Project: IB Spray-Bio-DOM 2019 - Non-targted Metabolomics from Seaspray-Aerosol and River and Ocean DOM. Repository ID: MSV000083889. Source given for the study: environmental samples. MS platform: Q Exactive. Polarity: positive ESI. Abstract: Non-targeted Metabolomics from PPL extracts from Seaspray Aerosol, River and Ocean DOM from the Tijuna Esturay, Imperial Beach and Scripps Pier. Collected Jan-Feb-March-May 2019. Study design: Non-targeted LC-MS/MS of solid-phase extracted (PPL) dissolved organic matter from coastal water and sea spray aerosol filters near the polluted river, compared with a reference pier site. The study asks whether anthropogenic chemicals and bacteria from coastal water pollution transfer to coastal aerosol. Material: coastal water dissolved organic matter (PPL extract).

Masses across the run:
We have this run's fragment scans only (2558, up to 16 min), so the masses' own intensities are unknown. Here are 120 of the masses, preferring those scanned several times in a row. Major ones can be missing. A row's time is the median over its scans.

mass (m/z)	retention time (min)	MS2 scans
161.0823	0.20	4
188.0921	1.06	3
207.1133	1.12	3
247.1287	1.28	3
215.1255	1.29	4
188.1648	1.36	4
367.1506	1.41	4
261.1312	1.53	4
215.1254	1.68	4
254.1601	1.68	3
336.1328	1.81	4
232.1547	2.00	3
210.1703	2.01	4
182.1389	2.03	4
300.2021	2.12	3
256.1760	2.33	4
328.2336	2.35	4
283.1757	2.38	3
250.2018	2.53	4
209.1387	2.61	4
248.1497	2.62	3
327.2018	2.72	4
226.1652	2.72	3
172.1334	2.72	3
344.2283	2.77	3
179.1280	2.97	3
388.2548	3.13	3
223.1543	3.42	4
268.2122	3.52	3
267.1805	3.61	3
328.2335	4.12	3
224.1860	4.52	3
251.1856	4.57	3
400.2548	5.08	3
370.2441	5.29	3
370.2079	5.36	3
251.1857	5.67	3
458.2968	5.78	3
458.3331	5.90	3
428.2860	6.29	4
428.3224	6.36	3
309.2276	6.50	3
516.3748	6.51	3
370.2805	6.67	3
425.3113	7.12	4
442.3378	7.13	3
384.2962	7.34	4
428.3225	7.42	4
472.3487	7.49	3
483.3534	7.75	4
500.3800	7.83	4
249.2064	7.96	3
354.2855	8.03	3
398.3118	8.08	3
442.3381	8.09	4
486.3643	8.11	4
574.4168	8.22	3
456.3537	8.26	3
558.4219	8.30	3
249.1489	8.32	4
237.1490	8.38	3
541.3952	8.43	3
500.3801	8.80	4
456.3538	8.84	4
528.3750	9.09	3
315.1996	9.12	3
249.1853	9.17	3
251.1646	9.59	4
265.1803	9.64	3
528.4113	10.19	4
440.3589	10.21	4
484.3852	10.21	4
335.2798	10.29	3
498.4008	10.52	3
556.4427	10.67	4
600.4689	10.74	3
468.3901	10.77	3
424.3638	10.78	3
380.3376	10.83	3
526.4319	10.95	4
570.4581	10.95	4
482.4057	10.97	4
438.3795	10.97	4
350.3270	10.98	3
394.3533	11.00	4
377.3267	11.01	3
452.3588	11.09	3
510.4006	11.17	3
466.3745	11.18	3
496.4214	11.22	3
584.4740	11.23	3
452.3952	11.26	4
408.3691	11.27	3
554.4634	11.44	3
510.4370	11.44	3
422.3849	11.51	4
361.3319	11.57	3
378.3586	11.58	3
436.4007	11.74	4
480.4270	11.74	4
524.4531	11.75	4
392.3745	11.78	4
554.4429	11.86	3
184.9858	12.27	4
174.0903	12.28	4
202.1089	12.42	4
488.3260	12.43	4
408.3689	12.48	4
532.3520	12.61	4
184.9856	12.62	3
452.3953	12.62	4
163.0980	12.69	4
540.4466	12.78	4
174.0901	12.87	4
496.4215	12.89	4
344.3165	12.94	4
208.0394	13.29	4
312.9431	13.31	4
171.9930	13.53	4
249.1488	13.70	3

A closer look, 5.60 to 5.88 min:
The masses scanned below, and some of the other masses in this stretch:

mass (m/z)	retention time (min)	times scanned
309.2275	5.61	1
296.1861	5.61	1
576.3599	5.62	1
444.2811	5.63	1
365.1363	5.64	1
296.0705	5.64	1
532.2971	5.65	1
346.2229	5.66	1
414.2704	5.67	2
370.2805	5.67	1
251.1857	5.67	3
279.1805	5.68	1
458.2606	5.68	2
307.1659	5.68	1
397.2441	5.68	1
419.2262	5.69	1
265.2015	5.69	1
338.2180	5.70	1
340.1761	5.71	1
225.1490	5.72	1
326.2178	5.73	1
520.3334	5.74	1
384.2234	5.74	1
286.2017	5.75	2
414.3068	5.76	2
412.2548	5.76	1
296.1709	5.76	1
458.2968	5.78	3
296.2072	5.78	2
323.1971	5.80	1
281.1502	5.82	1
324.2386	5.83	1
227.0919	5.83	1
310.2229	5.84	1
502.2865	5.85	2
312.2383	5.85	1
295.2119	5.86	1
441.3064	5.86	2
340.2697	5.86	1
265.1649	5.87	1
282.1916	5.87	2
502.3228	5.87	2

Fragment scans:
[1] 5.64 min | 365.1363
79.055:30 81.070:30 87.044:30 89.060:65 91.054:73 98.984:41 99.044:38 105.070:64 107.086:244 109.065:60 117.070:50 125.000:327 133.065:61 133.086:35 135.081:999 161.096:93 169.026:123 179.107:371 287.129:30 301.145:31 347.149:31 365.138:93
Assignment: Formula candidates: C15H26O8P+ 0.51; C20H22NaO5+ 0.21. Top candidate: [M+H]+ of C15H25O8P. Under C15H26O8P+: assigned ions: 179.107 C11H15O2+, 169.026 C4H10O5P+, 161.096 C11H13O+, 135.081 C9H11O+, 133.065 C9H9O+, 125.000 C2H6O4P+, 117.070 C9H9+, 109.065 C7H9O+, 107.086 C8H11+, 105.070 C8H9+, 98.984 H4O4P+, 91.054 C7H7+, 89.060 C4H9O2+.

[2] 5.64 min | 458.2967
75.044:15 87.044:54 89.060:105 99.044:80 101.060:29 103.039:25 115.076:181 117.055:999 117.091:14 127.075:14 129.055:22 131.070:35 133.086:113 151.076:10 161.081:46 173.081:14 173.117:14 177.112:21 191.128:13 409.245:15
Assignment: Likely formula C20H40O10 ([M+NH4]+, ion C20H44NO10+).
Peak formulas, by exact mass: m/z 87.044 C4H7O2+; m/z 89.060 C4H9O2+; m/z 99.044 C5H7O2+; m/z 115.076 C6H11O2+; m/z 117.055 C5H9O3+; m/z 161.081 C7H13O4+
Structure candidates for C20H40O10 [M+NH4]+, most likely first: COC(=O)COCCOCCOCCOCCOCCOCCOCCOC(C)C 14%; CCOC(=O)CCOCCOCCOCCOCCOCCOCCOCCOC 4%; CCOCCOCCOCCOCCOCCOCCOCCOCCC(=O)OC 3%; other 79%

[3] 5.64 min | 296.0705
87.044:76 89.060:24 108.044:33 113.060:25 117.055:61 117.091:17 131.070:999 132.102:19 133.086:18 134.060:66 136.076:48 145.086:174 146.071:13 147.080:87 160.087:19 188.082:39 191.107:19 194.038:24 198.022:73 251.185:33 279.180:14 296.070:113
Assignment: Likely Acetyl-sulfamethoxazole, CC(=O)Nc1ccc(S(=O)(=O)Nc2cc(C)on2)cc1 (C12H13N3O4S, [M+H]+).
Peak formulas, by exact mass: m/z 87.044 C4H7O2+; m/z 117.055 C5H9O3+; m/z 131.070 C6H11O3+; m/z 134.060 C8H8NO+ from *c1ccc(NC(C)=O)cc1; m/z 136.076 C8H10NO+ from *c1ccc(NC(C)=O)cc1; m/z 147.080 C10H11O+; m/z 198.022 C8H8NO3S+ from *S(=O)(=O)c1ccc(NC(C)=O)cc1; m/z 296.070 C12H14N3O4S+ precursor
Structure candidates for C12H13N3O4S [M+H]+, most likely first: Acetyl-sulfamethoxazole, CC(=O)Nc1ccc(S(=O)(=O)Nc2cc(C)on2)cc1 79%; other 21%

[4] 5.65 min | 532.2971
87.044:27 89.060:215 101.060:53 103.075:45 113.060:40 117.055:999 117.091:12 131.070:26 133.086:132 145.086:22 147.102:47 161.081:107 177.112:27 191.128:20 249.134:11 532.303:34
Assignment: [M+NH4]+ of C22H42O13; a weak lead is COC(=O)COCCOCCOCCOCCOCCOCCOCCOCCOCC(=O)OC or something close to it. Class: Carboxylic acids and derivatives.
Peak formulas, by exact mass: m/z 89.060 C4H9O2+; m/z 101.060 C5H9O2+; m/z 103.075 C5H11O2+; m/z 117.055 C5H9O3+; m/z 147.102 C7H15O3+; m/z 161.081 C7H13O4+; m/z 532.303 C22H46NO13+ precursor
Structure candidates for C22H42O13 [M+NH4]+, most likely first: COC(=O)COCCOCCOCCOCCOCCOCCOCCOCCOCC(=O)OC 42%; O=C(O)CCOCCOCCOCCOCCOCCOCCOCCOCCOCCC(=O)O 26%; other 32%

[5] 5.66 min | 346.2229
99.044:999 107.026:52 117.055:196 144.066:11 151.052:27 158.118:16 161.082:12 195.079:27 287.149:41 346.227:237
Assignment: Composition C17H32NO6+; not identified further.
Peak formulas, by exact mass: m/z 99.044 C5H7O2+; m/z 117.055 C5H9O3+; m/z 287.149 C14H23O6+; m/z 346.227 C17H32NO6+ precursor

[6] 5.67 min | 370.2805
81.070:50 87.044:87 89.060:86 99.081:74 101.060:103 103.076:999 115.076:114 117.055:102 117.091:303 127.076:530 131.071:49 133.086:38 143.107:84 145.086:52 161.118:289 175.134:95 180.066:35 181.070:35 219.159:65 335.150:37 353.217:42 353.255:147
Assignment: Likely formula C17H36O7 ([M+NH4]+, ion C17H40NO7+).
Peak formulas, by exact mass: m/z 81.070 C6H9+; m/z 87.044 C4H7O2+; m/z 89.060 C4H9O2+; m/z 99.081 C6H11O+; m/z 101.060 C5H9O2+; m/z 103.076 C5H11O2+; m/z 115.076 C6H11O2+; m/z 117.055 C5H9O3+; m/z 117.091 C6H13O2+; m/z 127.076 C7H11O2+; m/z 131.071 C6H11O3+; m/z 143.107 C8H15O2+; m/z 145.086 C7H13O3+; m/z 161.118 C8H17O3+; m/z 175.134 C9H19O3+; m/z 353.255 C17H37O7+

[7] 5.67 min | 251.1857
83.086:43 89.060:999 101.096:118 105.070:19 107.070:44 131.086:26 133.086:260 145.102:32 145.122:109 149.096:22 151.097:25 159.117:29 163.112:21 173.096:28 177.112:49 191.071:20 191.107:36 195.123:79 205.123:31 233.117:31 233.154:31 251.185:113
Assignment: Level 3: C12H26O5 | [M+H]+ | Tetraethyleneglycol monobutyl ether or isomer | CCCCOCCOCCOCCOCCO.
Peak formulas, by exact mass: m/z 83.086 C6H11+; m/z 89.060 C4H9O2+; m/z 101.096 C6H13O+; m/z 107.070 C4H11O3+; m/z 145.122 C8H17O2+; m/z 151.097 C6H15O4+; m/z 177.112 C8H17O4+; m/z 195.123 C8H19O5+; m/z 251.185 C12H27O5+ precursor

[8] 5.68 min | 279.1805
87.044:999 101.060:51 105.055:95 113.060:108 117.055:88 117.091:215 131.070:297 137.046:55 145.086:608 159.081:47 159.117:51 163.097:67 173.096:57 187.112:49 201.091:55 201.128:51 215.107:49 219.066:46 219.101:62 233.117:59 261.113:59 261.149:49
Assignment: Likely formula C13H26O6 ([M+H]+, ion C13H27O6+).
Peak formulas, by exact mass: m/z 87.044 C4H7O2+; m/z 101.060 C5H9O2+; m/z 105.055 C4H9O3+; m/z 113.060 C6H9O2+; m/z 117.055 C5H9O3+; m/z 117.091 C6H13O2+; m/z 131.070 C6H11O3+; m/z 145.086 C7H13O3+; m/z 159.117 C12H15+; m/z 163.097 C7H15O4+

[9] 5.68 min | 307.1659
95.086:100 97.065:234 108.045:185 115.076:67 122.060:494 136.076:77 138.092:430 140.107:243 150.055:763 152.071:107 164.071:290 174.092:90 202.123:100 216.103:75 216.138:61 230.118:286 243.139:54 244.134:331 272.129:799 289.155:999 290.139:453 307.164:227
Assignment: Composition C16H23N2O4+; not identified further.
Peak formulas, by exact mass: m/z 95.086 C7H11+; m/z 97.065 C6H9O+; m/z 108.045 C6H6NO+; m/z 115.076 C6H11O2+; m/z 122.060 C7H8NO+; m/z 136.076 C8H10NO+; m/z 138.092 C8H12NO+; m/z 140.107 C8H14NO+; m/z 150.055 C8H8NO2+; m/z 152.071 C8H10NO2+; m/z 164.071 C9H10NO2+; m/z 174.092 C11H12NO+; m/z 202.123 C13H16NO+; m/z 216.103 C13H14NO2+; m/z 216.138 C14H18NO+; m/z 230.118 C14H16NO2+; m/z 244.134 C15H18NO2+; m/z 272.129 C16H18NO3+; m/z 289.155 C16H21N2O3+; m/z 290.139 C16H20NO4+; m/z 307.164 C16H23N2O4+ precursor

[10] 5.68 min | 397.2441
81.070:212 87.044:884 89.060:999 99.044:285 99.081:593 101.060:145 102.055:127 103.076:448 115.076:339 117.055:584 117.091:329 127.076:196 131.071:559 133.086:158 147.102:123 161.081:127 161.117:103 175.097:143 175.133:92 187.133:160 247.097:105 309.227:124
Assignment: Best ion formula, uncertain: C18H37O9+. Another ion of the same compound would help confirm this.
Peak formulas, by exact mass: m/z 81.070 C6H9+; m/z 87.044 C4H7O2+; m/z 89.060 C4H9O2+; m/z 99.044 C5H7O2+; m/z 99.081 C6H11O+; m/z 101.060 C5H9O2+; m/z 103.076 C5H11O2+; m/z 115.076 C6H11O2+; m/z 117.055 C5H9O3+; m/z 117.091 C6H13O2+; m/z 127.076 C7H11O2+; m/z 131.071 C6H11O3+; m/z 147.102 C7H15O3+; m/z 161.081 C7H13O4+; m/z 161.117 C8H17O3+; m/z 175.097 C8H15O4+; m/z 175.133 C9H19O3+; m/z 187.133 C10H19O3+; m/z 309.227 C15H33O6+

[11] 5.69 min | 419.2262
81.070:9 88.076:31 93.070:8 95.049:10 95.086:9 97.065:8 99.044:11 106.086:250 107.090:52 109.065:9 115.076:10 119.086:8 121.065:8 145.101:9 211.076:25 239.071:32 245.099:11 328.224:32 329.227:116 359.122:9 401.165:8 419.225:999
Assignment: Composition C18H36NaO9+; not identified further. Another ion of the same compound would help confirm this.

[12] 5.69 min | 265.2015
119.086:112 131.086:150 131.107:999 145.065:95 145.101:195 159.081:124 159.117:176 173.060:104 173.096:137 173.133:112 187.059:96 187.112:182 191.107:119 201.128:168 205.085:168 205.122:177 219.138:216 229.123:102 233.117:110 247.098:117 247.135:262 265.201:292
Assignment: Best ion formula, uncertain: C13H29O5+. This spectrum alone may not be enough to confirm it.

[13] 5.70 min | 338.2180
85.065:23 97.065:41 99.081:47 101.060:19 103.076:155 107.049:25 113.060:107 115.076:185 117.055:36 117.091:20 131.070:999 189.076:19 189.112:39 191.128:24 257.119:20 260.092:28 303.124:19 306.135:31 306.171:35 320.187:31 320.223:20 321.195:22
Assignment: Likely formula C15H28O7 ([M+NH4]+, ion C15H32NO7+).
Peak formulas, by exact mass: m/z 97.065 C6H9O+; m/z 99.081 C6H11O+; m/z 103.076 C5H11O2+; m/z 113.060 C6H9O2+; m/z 115.076 C6H11O2+; m/z 131.070 C6H11O3+

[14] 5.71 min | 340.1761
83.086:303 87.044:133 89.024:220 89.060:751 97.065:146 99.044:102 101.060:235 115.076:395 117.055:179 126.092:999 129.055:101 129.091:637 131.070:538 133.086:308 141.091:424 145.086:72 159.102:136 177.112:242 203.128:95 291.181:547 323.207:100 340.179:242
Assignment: Composition C17H26NO6+; not identified further.
Peak formulas, by exact mass: m/z 83.086 C6H11+; m/z 87.044 C4H7O2+; m/z 89.024 C3H5O3+; m/z 89.060 C4H9O2+; m/z 97.065 C6H9O+; m/z 99.044 C5H7O2+; m/z 101.060 C5H9O2+; m/z 115.076 C6H11O2+; m/z 117.055 C5H9O3+; m/z 129.055 C6H9O3+; m/z 129.091 C7H13O2+; m/z 131.070 C6H11O3+; m/z 141.091 C8H13O2+; m/z 145.086 C7H13O3+; m/z 159.102 C8H15O3+; m/z 177.112 C8H17O4+; m/z 203.128 C10H19O4+; m/z 340.179 C17H26NO6+ precursor

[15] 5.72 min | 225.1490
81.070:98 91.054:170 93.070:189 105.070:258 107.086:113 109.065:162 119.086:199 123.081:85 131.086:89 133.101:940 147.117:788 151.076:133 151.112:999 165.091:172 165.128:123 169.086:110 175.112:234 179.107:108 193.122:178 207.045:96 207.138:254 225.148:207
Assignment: Likely formula C13H20O3 ([M+H]+, ion C13H21O3+).
Peak formulas, by exact mass: m/z 81.070 C6H9+; m/z 91.054 C7H7+; m/z 93.070 C7H9+; m/z 105.070 C8H9+; m/z 107.086 C8H11+; m/z 109.065 C7H9O+; m/z 119.086 C9H11+; m/z 123.081 C8H11O+; m/z 131.086 C10H11+; m/z 147.117 C11H15+; m/z 151.076 C9H11O2+; m/z 151.112 C10H15O+; m/z 165.091 C10H13O2+; m/z 165.128 C11H17O+; m/z 169.086 C9H13O3+; m/z 175.112 C12H15O+; m/z 179.107 C11H15O2+; m/z 193.122 C12H17O2+; m/z 207.138 C13H19O2+; m/z 225.148 C13H21O3+ precursor
Structure candidates for C13H20O3 [M+H]+, most likely first: Methyl jasmonate, CCC=CCC1C(=O)CCC1CC(=O)OC 22%; other 78%

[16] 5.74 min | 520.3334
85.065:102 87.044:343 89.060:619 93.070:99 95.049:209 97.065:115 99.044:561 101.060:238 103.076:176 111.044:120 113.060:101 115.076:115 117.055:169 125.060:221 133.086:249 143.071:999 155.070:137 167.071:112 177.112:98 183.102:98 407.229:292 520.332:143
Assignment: Likely formula C22H46O12 ([M+NH4]+, ion C22H50NO12+).
Peak formulas, by exact mass: m/z 85.065 C5H9O+; m/z 87.044 C4H7O2+; m/z 89.060 C4H9O2+; m/z 93.070 C7H9+; m/z 95.049 C6H7O+; m/z 97.065 C6H9O+; m/z 99.044 C5H7O2+; m/z 101.060 C5H9O2+; m/z 103.076 C5H11O2+; m/z 111.044 C6H7O2+; m/z 113.060 C6H9O2+; m/z 115.076 C6H11O2+; m/z 117.055 C5H9O3+; m/z 125.060 C7H9O2+; m/z 143.071 C7H11O3+; m/z 155.070 C8H11O3+; m/z 167.071 C9H11O3+; m/z 177.112 C8H17O4+; m/z 183.102 C10H15O3+; m/z 407.229 C19H35O9+; m/z 520.332 C22H50NO12+ precursor
Structure candidates for C22H46O12 [M+NH4]+, most likely first: undecaethylene glycol, OCCOCCOCCOCCOCCOCCOCCOCCOCCOCCOCCO 10%; other 90%

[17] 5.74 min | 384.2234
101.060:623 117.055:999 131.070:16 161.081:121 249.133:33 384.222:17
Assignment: Likely formula C16H30O9 ([M+NH4]+, ion C16H34NO9+).
Peak formulas, by exact mass: m/z 101.060 C5H9O2+; m/z 117.055 C5H9O3+; m/z 161.081 C7H13O4+; m/z 384.222 C16H34NO9+ precursor
Structure candidates for C16H30O9 [M+NH4]+, most likely first: CCOC(=O)CCOCCOCCOCCOCCOCC(=O)OC 10%; COC(=O)COCCOCCOCCOCCOCCOCC(C)=O (in silico) 5%; other 85%

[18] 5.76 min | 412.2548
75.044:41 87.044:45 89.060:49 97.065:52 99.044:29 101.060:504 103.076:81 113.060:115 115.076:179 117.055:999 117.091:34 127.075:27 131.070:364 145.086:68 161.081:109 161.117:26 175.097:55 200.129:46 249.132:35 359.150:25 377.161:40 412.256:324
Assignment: Likely formula C18H34O9 ([M+NH4]+, ion C18H38NO9+).
Peak formulas, by exact mass: m/z 75.044 C3H7O2+; m/z 87.044 C4H7O2+; m/z 89.060 C4H9O2+; m/z 97.065 C6H9O+; m/z 101.060 C5H9O2+; m/z 103.076 C5H11O2+; m/z 113.060 C6H9O2+; m/z 115.076 C6H11O2+; m/z 117.055 C5H9O3+; m/z 131.070 C6H11O3+; m/z 145.086 C7H13O3+; m/z 161.081 C7H13O4+; m/z 175.097 C8H15O4+; m/z 200.129 C10H18NO3+; m/z 412.256 C18H38NO9+ precursor
Structure candidates for C18H34O9 [M+NH4]+, most likely first: C=COCCOCCOCCOCCOCCOCCOCCC(=O)OC 7%; C=CCOCCOCCOCCOCCOCCOCCOCC(=O)OC 6%; other 87%

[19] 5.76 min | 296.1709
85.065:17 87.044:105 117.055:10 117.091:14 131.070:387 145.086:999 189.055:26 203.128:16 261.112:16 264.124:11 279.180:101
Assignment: Likely formula C12H22O7 ([M+NH4]+, ion C12H26NO7+).
Peak formulas, by exact mass: m/z 87.044 C4H7O2+; m/z 131.070 C6H11O3+; m/z 145.086 C7H13O3+

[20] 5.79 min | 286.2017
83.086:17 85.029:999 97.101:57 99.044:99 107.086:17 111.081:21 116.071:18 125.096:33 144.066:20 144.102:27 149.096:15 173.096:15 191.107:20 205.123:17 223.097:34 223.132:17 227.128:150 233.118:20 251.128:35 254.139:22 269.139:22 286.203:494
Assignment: acylcarnitine; CAR 8:1; C15H27NO4; [M+H]+.
Peak formulas, by exact mass: m/z 85.029 C4H5O2+; m/z 97.101 C7H13+; m/z 99.044 C5H7O2+; m/z 227.128 C12H19O4+; m/z 286.203 C15H28NO4+ precursor

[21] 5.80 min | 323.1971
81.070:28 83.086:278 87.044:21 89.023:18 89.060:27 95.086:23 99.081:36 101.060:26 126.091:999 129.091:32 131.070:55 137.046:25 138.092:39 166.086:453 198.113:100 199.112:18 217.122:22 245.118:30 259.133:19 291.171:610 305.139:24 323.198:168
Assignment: Composition C17H27N2O4+; not identified further. A better scan would help confirm this.
Peak formulas, by exact mass: m/z 83.086 C6H11+; m/z 126.091 C7H12NO+; m/z 131.070 C6H11O3+; m/z 166.086 C9H12NO2+; m/z 198.113 C10H16NO3+; m/z 291.171 C16H23N2O3+; m/z 323.198 C17H27N2O4+ precursor

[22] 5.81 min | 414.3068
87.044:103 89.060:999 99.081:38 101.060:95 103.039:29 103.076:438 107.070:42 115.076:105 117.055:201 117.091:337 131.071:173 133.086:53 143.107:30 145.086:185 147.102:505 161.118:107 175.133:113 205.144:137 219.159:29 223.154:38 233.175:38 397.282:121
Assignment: Likely formula C19H40O8 ([M+NH4]+, ion C19H44NO8+). Class: Organooxygen compounds.
Peak formulas, by exact mass: m/z 87.044 C4H7O2+; m/z 89.060 C4H9O2+; m/z 101.060 C5H9O2+; m/z 103.076 C5H11O2+; m/z 107.070 C4H11O3+; m/z 115.076 C6H11O2+; m/z 117.055 C5H9O3+; m/z 117.091 C6H13O2+; m/z 131.071 C6H11O3+; m/z 145.086 C7H13O3+; m/z 147.102 C7H15O3+; m/z 161.118 C8H17O3+; m/z 175.133 C9H19O3+; m/z 205.144 C10H21O4+

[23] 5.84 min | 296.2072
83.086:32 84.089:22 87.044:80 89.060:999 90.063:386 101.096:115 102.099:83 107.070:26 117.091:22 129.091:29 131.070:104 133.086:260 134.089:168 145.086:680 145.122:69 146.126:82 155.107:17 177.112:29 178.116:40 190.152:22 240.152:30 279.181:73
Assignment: Likely formula C13H26O6 ([M+NH4]+, ion C13H30NO6+).
Peak formulas, by exact mass: m/z 87.044 C4H7O2+; m/z 89.060 C4H9O2+; m/z 101.096 C6H13O+; m/z 131.070 C6H11O3+; m/z 145.086 C7H13O3+; m/z 145.122 C8H17O2+; m/z 279.181 C13H27O6+

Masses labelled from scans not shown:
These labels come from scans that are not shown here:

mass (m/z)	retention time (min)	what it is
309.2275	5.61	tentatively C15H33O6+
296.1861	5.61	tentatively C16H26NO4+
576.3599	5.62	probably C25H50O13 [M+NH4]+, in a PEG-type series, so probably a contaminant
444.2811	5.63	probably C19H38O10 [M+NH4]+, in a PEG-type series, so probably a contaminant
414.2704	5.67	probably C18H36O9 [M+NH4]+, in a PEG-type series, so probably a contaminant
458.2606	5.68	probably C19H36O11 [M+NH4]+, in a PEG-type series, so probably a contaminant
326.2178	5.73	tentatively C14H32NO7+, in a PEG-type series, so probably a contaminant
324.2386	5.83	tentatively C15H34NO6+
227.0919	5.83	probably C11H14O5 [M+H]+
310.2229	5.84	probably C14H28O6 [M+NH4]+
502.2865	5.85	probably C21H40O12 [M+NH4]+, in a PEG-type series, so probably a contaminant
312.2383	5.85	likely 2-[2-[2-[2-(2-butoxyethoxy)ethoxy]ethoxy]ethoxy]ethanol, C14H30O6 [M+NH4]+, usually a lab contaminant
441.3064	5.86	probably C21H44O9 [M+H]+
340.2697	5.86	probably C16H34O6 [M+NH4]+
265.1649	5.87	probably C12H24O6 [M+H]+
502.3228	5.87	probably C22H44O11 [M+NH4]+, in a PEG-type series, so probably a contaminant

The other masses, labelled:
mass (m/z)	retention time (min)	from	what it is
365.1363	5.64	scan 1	unknown
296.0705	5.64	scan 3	likely Acetyl-sulfamethoxazole, C12H13N3O4S [M+H]+
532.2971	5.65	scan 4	tentatively COC(=O)COCCOCCOCCOCCOCCOCCOCCOCCOCC(=O)OC or an isomer, C22H42O13 [M+NH4]+, usually a lab contaminant
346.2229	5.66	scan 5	C17H32NO6+
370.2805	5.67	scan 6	probably C17H36O7 [M+NH4]+, in a PEG-type series, so probably a contaminant
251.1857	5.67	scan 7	tentatively Tetraethyleneglycol monobutyl ether or an isomer, C12H26O5 [M+H]+, usually a lab contaminant
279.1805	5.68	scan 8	probably C13H26O6 [M+H]+
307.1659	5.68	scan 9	C16H23N2O4+
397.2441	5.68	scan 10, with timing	probably [M+H]+ of the molecule that gives 414.2704 (C18H36O9), in a PEG-type series, so probably a contaminant
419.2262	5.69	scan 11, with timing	probably [M+Na]+ of the molecule that gives 414.2704 (C18H36O9), in a PEG-type series, so probably a contaminant
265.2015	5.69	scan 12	tentatively C13H29O5+
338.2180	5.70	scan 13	probably C15H28O7 [M+NH4]+
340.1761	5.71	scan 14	C17H26NO6+
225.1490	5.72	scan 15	probably C13H20O3 [M+H]+
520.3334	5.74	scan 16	probably C22H46O12 [M+NH4]+
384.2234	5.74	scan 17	probably C16H30O9 [M+NH4]+, in a PEG-type series, so probably a contaminant
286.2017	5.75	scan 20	CAR 8:1, C15H27NO4 [M+H]+
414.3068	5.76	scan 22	probably C19H40O8 [M+NH4]+, in a PEG-type series, so probably a contaminant
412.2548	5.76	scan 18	probably C18H34O9 [M+NH4]+
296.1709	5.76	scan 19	probably C12H22O7 [M+NH4]+, in a PEG-type series, so probably a contaminant
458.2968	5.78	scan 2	probably C20H40O10 [M+NH4]+, in a PEG-type series, so probably a contaminant
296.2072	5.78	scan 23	probably C13H26O6 [M+NH4]+, in a PEG-type series, so probably a contaminant
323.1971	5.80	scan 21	probably C17H27N2O4+
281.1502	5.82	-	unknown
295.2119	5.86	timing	probably [M+H]+ of the molecule that gives 312.2383 (C14H30O6), usually a lab contaminant
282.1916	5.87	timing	probably [M+NH4]+ of the molecule that gives 265.1649 (C12H24O6)

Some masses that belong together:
- At 5.67 min, 3 masses probably come from one molecule, C18H36O9, in a PEG-type series, so probably a contaminant: 414.2704 [M+NH4]+, 397.2441 [M+H]+ and 419.2262 [M+Na]+.
- At 5.85 min, 2 masses probably come from one molecule, likely 2-[2-[2-[2-(2-butoxyethoxy)ethoxy]ethoxy]ethoxy]ethanol (C14H30O6), usually a lab contaminant: 312.2383 [M+NH4]+ and 295.2119 [M+H]+.
- At 5.87 min, 2 masses probably come from one molecule, C12H24O6: 265.1649 [M+H]+ and 282.1916 [M+NH4]+.